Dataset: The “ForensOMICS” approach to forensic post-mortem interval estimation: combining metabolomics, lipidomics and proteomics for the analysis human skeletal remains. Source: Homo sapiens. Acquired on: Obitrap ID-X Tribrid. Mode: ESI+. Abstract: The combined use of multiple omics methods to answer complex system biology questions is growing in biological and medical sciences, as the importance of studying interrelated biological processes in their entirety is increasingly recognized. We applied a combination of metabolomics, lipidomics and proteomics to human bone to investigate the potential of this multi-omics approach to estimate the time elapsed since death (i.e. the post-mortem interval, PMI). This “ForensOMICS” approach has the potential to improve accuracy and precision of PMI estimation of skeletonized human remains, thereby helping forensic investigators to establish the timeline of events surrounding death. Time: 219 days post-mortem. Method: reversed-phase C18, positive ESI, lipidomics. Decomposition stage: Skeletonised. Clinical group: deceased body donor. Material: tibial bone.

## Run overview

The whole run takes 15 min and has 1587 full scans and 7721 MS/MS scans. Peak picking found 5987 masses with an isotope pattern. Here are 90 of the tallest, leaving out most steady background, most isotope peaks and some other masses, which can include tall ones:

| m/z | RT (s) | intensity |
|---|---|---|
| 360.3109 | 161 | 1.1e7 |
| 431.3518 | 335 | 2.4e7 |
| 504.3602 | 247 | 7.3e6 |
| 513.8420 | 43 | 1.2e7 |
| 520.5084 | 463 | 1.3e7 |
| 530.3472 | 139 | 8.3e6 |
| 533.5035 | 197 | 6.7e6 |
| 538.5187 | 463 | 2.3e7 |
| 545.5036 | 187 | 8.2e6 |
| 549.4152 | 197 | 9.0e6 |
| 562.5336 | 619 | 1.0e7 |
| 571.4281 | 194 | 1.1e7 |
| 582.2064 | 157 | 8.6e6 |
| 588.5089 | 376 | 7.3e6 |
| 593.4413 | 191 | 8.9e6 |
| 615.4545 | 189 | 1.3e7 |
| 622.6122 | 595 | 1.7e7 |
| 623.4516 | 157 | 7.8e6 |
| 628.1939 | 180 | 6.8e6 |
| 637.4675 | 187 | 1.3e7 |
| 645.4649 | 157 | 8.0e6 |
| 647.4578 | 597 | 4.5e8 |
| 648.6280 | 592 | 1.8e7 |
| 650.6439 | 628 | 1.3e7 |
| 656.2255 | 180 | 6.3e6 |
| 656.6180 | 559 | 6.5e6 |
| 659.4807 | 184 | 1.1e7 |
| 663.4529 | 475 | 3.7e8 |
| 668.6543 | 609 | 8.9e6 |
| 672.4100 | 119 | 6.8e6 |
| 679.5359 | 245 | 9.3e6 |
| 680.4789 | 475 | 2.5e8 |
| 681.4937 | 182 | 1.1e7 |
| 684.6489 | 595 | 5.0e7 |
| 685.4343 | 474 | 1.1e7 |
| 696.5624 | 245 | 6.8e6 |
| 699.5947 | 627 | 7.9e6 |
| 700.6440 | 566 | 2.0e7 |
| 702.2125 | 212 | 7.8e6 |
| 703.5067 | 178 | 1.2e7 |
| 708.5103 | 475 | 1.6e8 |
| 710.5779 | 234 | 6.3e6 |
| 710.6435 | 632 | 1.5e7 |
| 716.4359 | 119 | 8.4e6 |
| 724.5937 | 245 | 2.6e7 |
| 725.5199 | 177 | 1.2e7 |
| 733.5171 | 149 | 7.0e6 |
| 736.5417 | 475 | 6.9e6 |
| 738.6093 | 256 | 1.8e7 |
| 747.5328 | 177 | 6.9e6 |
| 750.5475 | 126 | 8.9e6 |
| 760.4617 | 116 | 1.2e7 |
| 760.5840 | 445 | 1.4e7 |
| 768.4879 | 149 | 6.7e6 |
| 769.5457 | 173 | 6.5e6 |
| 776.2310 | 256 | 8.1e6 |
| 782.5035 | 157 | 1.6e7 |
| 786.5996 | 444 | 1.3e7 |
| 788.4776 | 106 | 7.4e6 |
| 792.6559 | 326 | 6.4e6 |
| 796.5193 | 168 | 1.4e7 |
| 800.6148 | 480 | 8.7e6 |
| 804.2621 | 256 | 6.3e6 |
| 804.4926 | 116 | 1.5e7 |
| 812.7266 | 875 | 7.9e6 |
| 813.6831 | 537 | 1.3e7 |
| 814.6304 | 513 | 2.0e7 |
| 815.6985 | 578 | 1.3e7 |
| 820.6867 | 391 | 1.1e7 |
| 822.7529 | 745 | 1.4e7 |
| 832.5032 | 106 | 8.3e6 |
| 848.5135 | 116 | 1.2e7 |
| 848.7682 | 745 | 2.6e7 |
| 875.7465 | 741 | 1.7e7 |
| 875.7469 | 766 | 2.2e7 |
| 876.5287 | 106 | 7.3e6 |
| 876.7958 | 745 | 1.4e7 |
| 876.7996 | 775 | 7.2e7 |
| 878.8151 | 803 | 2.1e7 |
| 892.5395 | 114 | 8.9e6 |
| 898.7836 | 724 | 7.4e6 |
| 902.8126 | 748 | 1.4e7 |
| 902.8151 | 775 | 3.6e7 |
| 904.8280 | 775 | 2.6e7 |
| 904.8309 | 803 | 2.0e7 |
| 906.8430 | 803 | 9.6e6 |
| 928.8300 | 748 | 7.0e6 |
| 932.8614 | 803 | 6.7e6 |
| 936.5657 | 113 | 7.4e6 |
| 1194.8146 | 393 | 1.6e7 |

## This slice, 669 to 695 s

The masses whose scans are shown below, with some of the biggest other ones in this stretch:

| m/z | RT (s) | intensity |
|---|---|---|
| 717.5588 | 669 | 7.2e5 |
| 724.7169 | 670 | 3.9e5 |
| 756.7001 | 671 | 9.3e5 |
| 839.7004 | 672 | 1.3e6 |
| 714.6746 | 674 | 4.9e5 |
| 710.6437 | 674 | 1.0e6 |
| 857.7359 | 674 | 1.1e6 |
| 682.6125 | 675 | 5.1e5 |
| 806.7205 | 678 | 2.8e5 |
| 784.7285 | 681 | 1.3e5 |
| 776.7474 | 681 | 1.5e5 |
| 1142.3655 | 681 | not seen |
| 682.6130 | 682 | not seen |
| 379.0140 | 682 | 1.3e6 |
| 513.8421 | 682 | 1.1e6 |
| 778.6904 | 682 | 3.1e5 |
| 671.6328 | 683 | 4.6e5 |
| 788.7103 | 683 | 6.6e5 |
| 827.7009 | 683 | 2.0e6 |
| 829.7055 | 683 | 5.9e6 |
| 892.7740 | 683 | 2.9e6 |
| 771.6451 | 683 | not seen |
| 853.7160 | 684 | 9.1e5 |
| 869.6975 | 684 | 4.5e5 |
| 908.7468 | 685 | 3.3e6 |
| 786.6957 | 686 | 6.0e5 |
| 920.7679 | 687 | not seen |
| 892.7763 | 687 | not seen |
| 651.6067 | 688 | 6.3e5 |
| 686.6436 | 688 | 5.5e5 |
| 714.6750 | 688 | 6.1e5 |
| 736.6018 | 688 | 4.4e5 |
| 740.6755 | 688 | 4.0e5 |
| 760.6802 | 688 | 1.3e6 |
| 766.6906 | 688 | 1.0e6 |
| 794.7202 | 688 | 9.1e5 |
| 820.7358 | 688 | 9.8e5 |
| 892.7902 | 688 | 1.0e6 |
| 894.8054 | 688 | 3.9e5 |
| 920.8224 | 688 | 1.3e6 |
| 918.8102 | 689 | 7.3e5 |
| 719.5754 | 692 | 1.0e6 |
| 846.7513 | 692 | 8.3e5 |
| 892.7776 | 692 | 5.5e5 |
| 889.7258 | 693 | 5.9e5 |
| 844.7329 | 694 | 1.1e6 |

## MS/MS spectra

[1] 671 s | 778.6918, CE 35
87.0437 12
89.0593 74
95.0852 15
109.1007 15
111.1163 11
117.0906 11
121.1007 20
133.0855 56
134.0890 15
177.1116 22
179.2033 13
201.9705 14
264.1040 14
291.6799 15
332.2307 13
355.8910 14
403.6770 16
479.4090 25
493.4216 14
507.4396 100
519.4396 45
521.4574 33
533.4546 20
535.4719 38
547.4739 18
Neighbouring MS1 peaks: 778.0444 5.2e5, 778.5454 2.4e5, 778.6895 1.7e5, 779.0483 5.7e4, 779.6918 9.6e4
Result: C48H92NO6+; most likely C48H88O6 as [M+NH4]+. No structure assigned. Class: Glycerolipids.

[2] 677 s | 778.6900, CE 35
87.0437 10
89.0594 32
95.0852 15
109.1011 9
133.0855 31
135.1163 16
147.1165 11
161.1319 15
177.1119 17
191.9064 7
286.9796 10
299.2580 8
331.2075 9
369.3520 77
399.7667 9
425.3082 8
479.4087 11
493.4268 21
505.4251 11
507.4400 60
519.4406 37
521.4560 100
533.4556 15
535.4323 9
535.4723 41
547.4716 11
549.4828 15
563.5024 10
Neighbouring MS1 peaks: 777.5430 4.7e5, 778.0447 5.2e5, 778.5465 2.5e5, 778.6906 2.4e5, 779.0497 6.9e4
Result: C48H92NO6+; most likely C48H88O6 as [M+NH4]+. No structure assigned. Class: Glycerolipids.

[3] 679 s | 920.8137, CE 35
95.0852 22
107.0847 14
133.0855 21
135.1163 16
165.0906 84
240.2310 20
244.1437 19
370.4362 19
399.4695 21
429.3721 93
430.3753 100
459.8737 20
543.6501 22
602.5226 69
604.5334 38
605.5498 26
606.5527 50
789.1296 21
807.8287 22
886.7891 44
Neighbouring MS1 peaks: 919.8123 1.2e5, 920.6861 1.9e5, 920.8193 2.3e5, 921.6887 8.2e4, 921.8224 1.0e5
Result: Low-mass fragments fit 135.1163 C10H15+, 107.0847 C8H11+, 95.0852 C7H11+.

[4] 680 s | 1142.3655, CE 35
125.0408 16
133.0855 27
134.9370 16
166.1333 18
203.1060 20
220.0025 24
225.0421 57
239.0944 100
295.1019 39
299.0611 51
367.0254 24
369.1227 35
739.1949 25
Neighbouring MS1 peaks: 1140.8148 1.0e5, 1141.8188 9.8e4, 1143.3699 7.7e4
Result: Likely siloxane background ion. This scan alone may not settle the call.

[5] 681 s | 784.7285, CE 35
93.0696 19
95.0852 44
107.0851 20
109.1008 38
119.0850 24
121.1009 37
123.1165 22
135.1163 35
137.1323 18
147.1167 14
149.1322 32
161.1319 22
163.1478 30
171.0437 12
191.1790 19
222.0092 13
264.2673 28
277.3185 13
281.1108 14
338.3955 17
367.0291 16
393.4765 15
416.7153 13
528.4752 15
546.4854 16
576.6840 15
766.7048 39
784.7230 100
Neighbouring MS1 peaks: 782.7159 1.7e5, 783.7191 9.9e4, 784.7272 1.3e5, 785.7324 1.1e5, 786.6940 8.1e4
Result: Low-mass fragments fit 149.1322 C11H17+, 135.1163 C10H15+, 121.1009 C9H13+, 109.1008 C8H13+, 95.0852 C7H11+.

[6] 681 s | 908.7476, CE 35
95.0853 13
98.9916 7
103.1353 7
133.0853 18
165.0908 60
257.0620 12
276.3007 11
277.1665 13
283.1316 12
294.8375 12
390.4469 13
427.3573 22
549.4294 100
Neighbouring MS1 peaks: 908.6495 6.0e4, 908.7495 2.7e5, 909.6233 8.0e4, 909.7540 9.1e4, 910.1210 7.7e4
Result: Low-mass fragments fit 165.0908 C10H13O2+, 95.0853 C7H11+.

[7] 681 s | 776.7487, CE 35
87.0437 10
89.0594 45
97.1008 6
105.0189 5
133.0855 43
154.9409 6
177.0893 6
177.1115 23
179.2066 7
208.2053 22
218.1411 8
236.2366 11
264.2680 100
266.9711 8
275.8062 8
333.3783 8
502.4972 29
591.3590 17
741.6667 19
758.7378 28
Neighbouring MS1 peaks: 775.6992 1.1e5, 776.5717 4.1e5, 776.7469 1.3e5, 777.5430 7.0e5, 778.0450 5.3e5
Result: [M+H]+ of C50H97NO4; a weak lead is CCCCCCCCCCCCCC=CC(O)C(COC(=O)CCCCCCCCCCCCCCC)NC(=O)CCCCCCCCCCCCCCC or something close to it. Class: Fatty Acyls. The spectrum may be mixed.

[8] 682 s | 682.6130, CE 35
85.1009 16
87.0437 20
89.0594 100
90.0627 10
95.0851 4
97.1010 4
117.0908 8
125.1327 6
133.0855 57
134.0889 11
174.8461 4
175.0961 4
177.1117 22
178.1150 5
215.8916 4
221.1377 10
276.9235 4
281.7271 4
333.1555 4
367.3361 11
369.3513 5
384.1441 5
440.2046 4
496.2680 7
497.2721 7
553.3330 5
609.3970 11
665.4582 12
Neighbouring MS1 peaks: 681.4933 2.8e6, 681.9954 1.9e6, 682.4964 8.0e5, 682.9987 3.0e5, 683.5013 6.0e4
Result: Probably CE 18:2;O, C45H76O3, as [M+NH4]+.

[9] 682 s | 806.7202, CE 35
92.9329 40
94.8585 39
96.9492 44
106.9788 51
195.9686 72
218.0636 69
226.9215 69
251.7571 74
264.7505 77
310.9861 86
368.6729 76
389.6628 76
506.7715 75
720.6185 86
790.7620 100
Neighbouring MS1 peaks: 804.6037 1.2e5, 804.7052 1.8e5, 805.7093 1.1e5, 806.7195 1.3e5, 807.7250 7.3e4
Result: Ion formula probably C50H96NO6+. This scan alone may not settle the call. Some main peaks are unassigned, so the spectrum may be mixed.

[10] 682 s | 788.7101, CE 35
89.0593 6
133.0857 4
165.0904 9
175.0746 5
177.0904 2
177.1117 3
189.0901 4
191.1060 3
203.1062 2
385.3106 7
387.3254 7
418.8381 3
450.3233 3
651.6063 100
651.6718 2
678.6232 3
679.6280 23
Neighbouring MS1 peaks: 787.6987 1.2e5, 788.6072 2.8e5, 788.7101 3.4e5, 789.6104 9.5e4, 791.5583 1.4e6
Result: Ion formula probably C50H94NO5+. This scan alone may not settle the call. Some main peaks are unassigned, so the spectrum may be mixed.

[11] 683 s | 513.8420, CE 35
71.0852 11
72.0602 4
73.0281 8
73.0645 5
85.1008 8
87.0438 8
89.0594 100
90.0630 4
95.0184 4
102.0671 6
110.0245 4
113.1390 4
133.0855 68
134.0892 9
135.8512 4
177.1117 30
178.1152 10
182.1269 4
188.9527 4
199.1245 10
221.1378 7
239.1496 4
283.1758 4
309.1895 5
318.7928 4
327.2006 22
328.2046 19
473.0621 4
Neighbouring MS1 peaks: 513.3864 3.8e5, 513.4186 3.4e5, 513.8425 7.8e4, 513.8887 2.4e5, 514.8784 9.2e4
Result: Low-mass fragments fit 89.0594 C4H9O2+, 87.0438 C4H7O2+, 85.1008 C6H13+, 73.0281 C3H5O2+, 71.0852 C5H11+. Possible markers: 89.0594 (polyethylene glycol unit). The spectrum may be mixed.

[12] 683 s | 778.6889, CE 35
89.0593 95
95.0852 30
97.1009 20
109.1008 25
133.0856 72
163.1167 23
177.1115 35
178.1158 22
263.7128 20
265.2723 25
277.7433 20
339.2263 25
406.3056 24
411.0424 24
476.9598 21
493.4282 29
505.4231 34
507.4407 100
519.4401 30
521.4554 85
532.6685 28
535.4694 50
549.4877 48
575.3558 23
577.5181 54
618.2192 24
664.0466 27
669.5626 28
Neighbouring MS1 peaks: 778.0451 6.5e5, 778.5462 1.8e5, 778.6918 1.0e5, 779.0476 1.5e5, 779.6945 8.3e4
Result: Ion formula probably C48H92NO6+. The spectrum may be mixed.

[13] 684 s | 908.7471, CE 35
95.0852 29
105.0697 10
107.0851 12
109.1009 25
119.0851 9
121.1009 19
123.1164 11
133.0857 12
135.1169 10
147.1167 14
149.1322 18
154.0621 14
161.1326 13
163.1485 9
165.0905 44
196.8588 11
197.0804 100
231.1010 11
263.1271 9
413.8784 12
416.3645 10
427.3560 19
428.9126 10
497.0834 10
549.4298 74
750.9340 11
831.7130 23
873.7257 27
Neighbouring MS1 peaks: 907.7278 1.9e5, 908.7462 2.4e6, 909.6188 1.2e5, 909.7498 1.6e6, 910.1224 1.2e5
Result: Low-mass fragments fit 149.1322 C11H17+, 147.1167 C11H15+, 121.1009 C9H13+, 109.1009 C8H13+, 95.0852 C7H11+.

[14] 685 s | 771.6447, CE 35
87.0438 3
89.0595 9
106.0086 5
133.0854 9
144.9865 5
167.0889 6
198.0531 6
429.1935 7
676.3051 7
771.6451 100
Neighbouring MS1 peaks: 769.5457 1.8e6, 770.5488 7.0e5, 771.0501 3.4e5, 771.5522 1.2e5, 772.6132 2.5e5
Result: Ion formula probably C47H88NaO6+. This scan alone may not settle the call.

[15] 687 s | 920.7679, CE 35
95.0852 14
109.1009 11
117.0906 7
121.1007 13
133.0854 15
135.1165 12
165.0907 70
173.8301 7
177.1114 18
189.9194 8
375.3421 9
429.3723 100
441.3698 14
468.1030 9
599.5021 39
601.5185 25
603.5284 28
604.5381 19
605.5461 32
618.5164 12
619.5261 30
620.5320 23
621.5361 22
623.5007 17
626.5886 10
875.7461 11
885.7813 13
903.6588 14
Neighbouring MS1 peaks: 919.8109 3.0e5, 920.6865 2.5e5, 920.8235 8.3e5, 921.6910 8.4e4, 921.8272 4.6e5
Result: triacylglycerol; TG 56:8; C59H98O6; [M+NH4]+.

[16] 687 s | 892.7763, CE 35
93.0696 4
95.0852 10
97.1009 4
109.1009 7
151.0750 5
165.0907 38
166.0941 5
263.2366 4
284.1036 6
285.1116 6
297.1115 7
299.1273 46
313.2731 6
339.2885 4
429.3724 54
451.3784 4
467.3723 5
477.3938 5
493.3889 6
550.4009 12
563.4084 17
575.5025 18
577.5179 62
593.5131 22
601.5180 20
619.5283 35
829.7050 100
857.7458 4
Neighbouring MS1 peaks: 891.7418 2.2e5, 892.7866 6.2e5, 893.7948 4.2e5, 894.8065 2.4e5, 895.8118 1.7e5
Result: Low-mass fragments fit 165.0907 C10H13O2+, 109.1009 C8H13+, 95.0852 C7H11+.

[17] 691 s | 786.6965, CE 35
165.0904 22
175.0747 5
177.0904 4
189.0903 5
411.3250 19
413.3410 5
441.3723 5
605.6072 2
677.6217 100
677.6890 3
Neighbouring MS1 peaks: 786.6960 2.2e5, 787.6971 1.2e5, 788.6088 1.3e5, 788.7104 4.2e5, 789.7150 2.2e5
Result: C50H92NO5+; most likely C50H88O5 as [M+NH4]+. No structure assigned.

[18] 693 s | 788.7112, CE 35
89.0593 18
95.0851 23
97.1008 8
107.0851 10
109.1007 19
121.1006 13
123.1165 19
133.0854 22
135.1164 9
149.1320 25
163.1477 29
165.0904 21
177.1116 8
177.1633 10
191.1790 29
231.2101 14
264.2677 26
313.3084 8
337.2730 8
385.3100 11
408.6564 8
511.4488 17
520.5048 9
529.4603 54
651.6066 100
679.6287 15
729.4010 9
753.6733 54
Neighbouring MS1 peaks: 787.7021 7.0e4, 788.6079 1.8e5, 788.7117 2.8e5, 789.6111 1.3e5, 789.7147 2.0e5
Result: Neutral losses: H2O + NH3 to 753.6733. Ion formula probably C50H94NO5+.

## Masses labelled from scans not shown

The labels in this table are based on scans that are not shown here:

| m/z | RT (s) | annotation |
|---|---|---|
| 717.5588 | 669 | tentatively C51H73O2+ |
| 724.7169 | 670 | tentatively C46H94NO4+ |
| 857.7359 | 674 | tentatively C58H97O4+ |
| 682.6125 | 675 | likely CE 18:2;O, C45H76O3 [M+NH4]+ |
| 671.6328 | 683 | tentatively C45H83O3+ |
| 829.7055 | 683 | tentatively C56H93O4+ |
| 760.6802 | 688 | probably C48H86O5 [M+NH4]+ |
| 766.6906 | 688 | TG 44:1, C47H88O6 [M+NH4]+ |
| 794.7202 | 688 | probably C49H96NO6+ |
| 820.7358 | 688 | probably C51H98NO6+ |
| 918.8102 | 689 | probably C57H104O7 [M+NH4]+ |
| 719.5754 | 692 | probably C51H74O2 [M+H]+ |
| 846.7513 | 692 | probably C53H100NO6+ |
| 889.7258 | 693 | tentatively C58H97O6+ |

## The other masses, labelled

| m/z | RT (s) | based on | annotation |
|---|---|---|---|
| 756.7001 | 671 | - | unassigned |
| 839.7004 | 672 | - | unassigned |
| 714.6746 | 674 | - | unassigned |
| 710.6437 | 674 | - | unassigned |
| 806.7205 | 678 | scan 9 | tentatively C50H96NO6+ (the spectrum may be mixed) |
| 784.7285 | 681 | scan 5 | unassigned |
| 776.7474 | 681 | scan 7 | tentatively CCCCCCCCCCCCCC=CC(O)C(COC(=O)CCCCCCCCCCCCCCC)NC(=O)CCCCCCCCCCCCCCC or an isomer, C50H97NO4 [M+H]+ (the spectrum may be mixed) |
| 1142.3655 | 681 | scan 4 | probably a siloxane background ion (not in the survey scan, so doubtful) |
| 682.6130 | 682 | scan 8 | likely CE 18:2;O, C45H76O3 [M+NH4]+ (not in the survey scan, so doubtful) |
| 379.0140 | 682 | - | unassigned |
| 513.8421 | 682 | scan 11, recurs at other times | unassigned (perhaps background, or a peak's tail) |
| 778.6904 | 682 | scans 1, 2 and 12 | probably C48H88O6 [M+NH4]+ |
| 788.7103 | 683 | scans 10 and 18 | tentatively C50H94NO5+ (the spectrum may be mixed) |
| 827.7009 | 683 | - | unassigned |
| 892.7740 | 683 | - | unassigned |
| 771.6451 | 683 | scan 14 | tentatively C47H88NaO6+ (not in the survey scan, so doubtful) |
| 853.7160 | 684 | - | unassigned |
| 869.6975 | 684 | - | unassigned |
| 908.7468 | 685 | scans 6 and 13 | unassigned |
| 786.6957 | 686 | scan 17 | probably C50H88O5 [M+NH4]+ |
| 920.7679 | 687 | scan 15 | TG 56:8, C59H98O6 [M+NH4]+ (not in the survey scan, so doubtful) |
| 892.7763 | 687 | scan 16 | unassigned |
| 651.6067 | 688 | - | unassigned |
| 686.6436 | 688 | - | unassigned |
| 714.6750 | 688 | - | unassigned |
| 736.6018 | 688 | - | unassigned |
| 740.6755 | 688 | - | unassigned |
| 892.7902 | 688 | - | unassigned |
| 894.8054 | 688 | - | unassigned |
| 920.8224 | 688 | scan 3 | unassigned |
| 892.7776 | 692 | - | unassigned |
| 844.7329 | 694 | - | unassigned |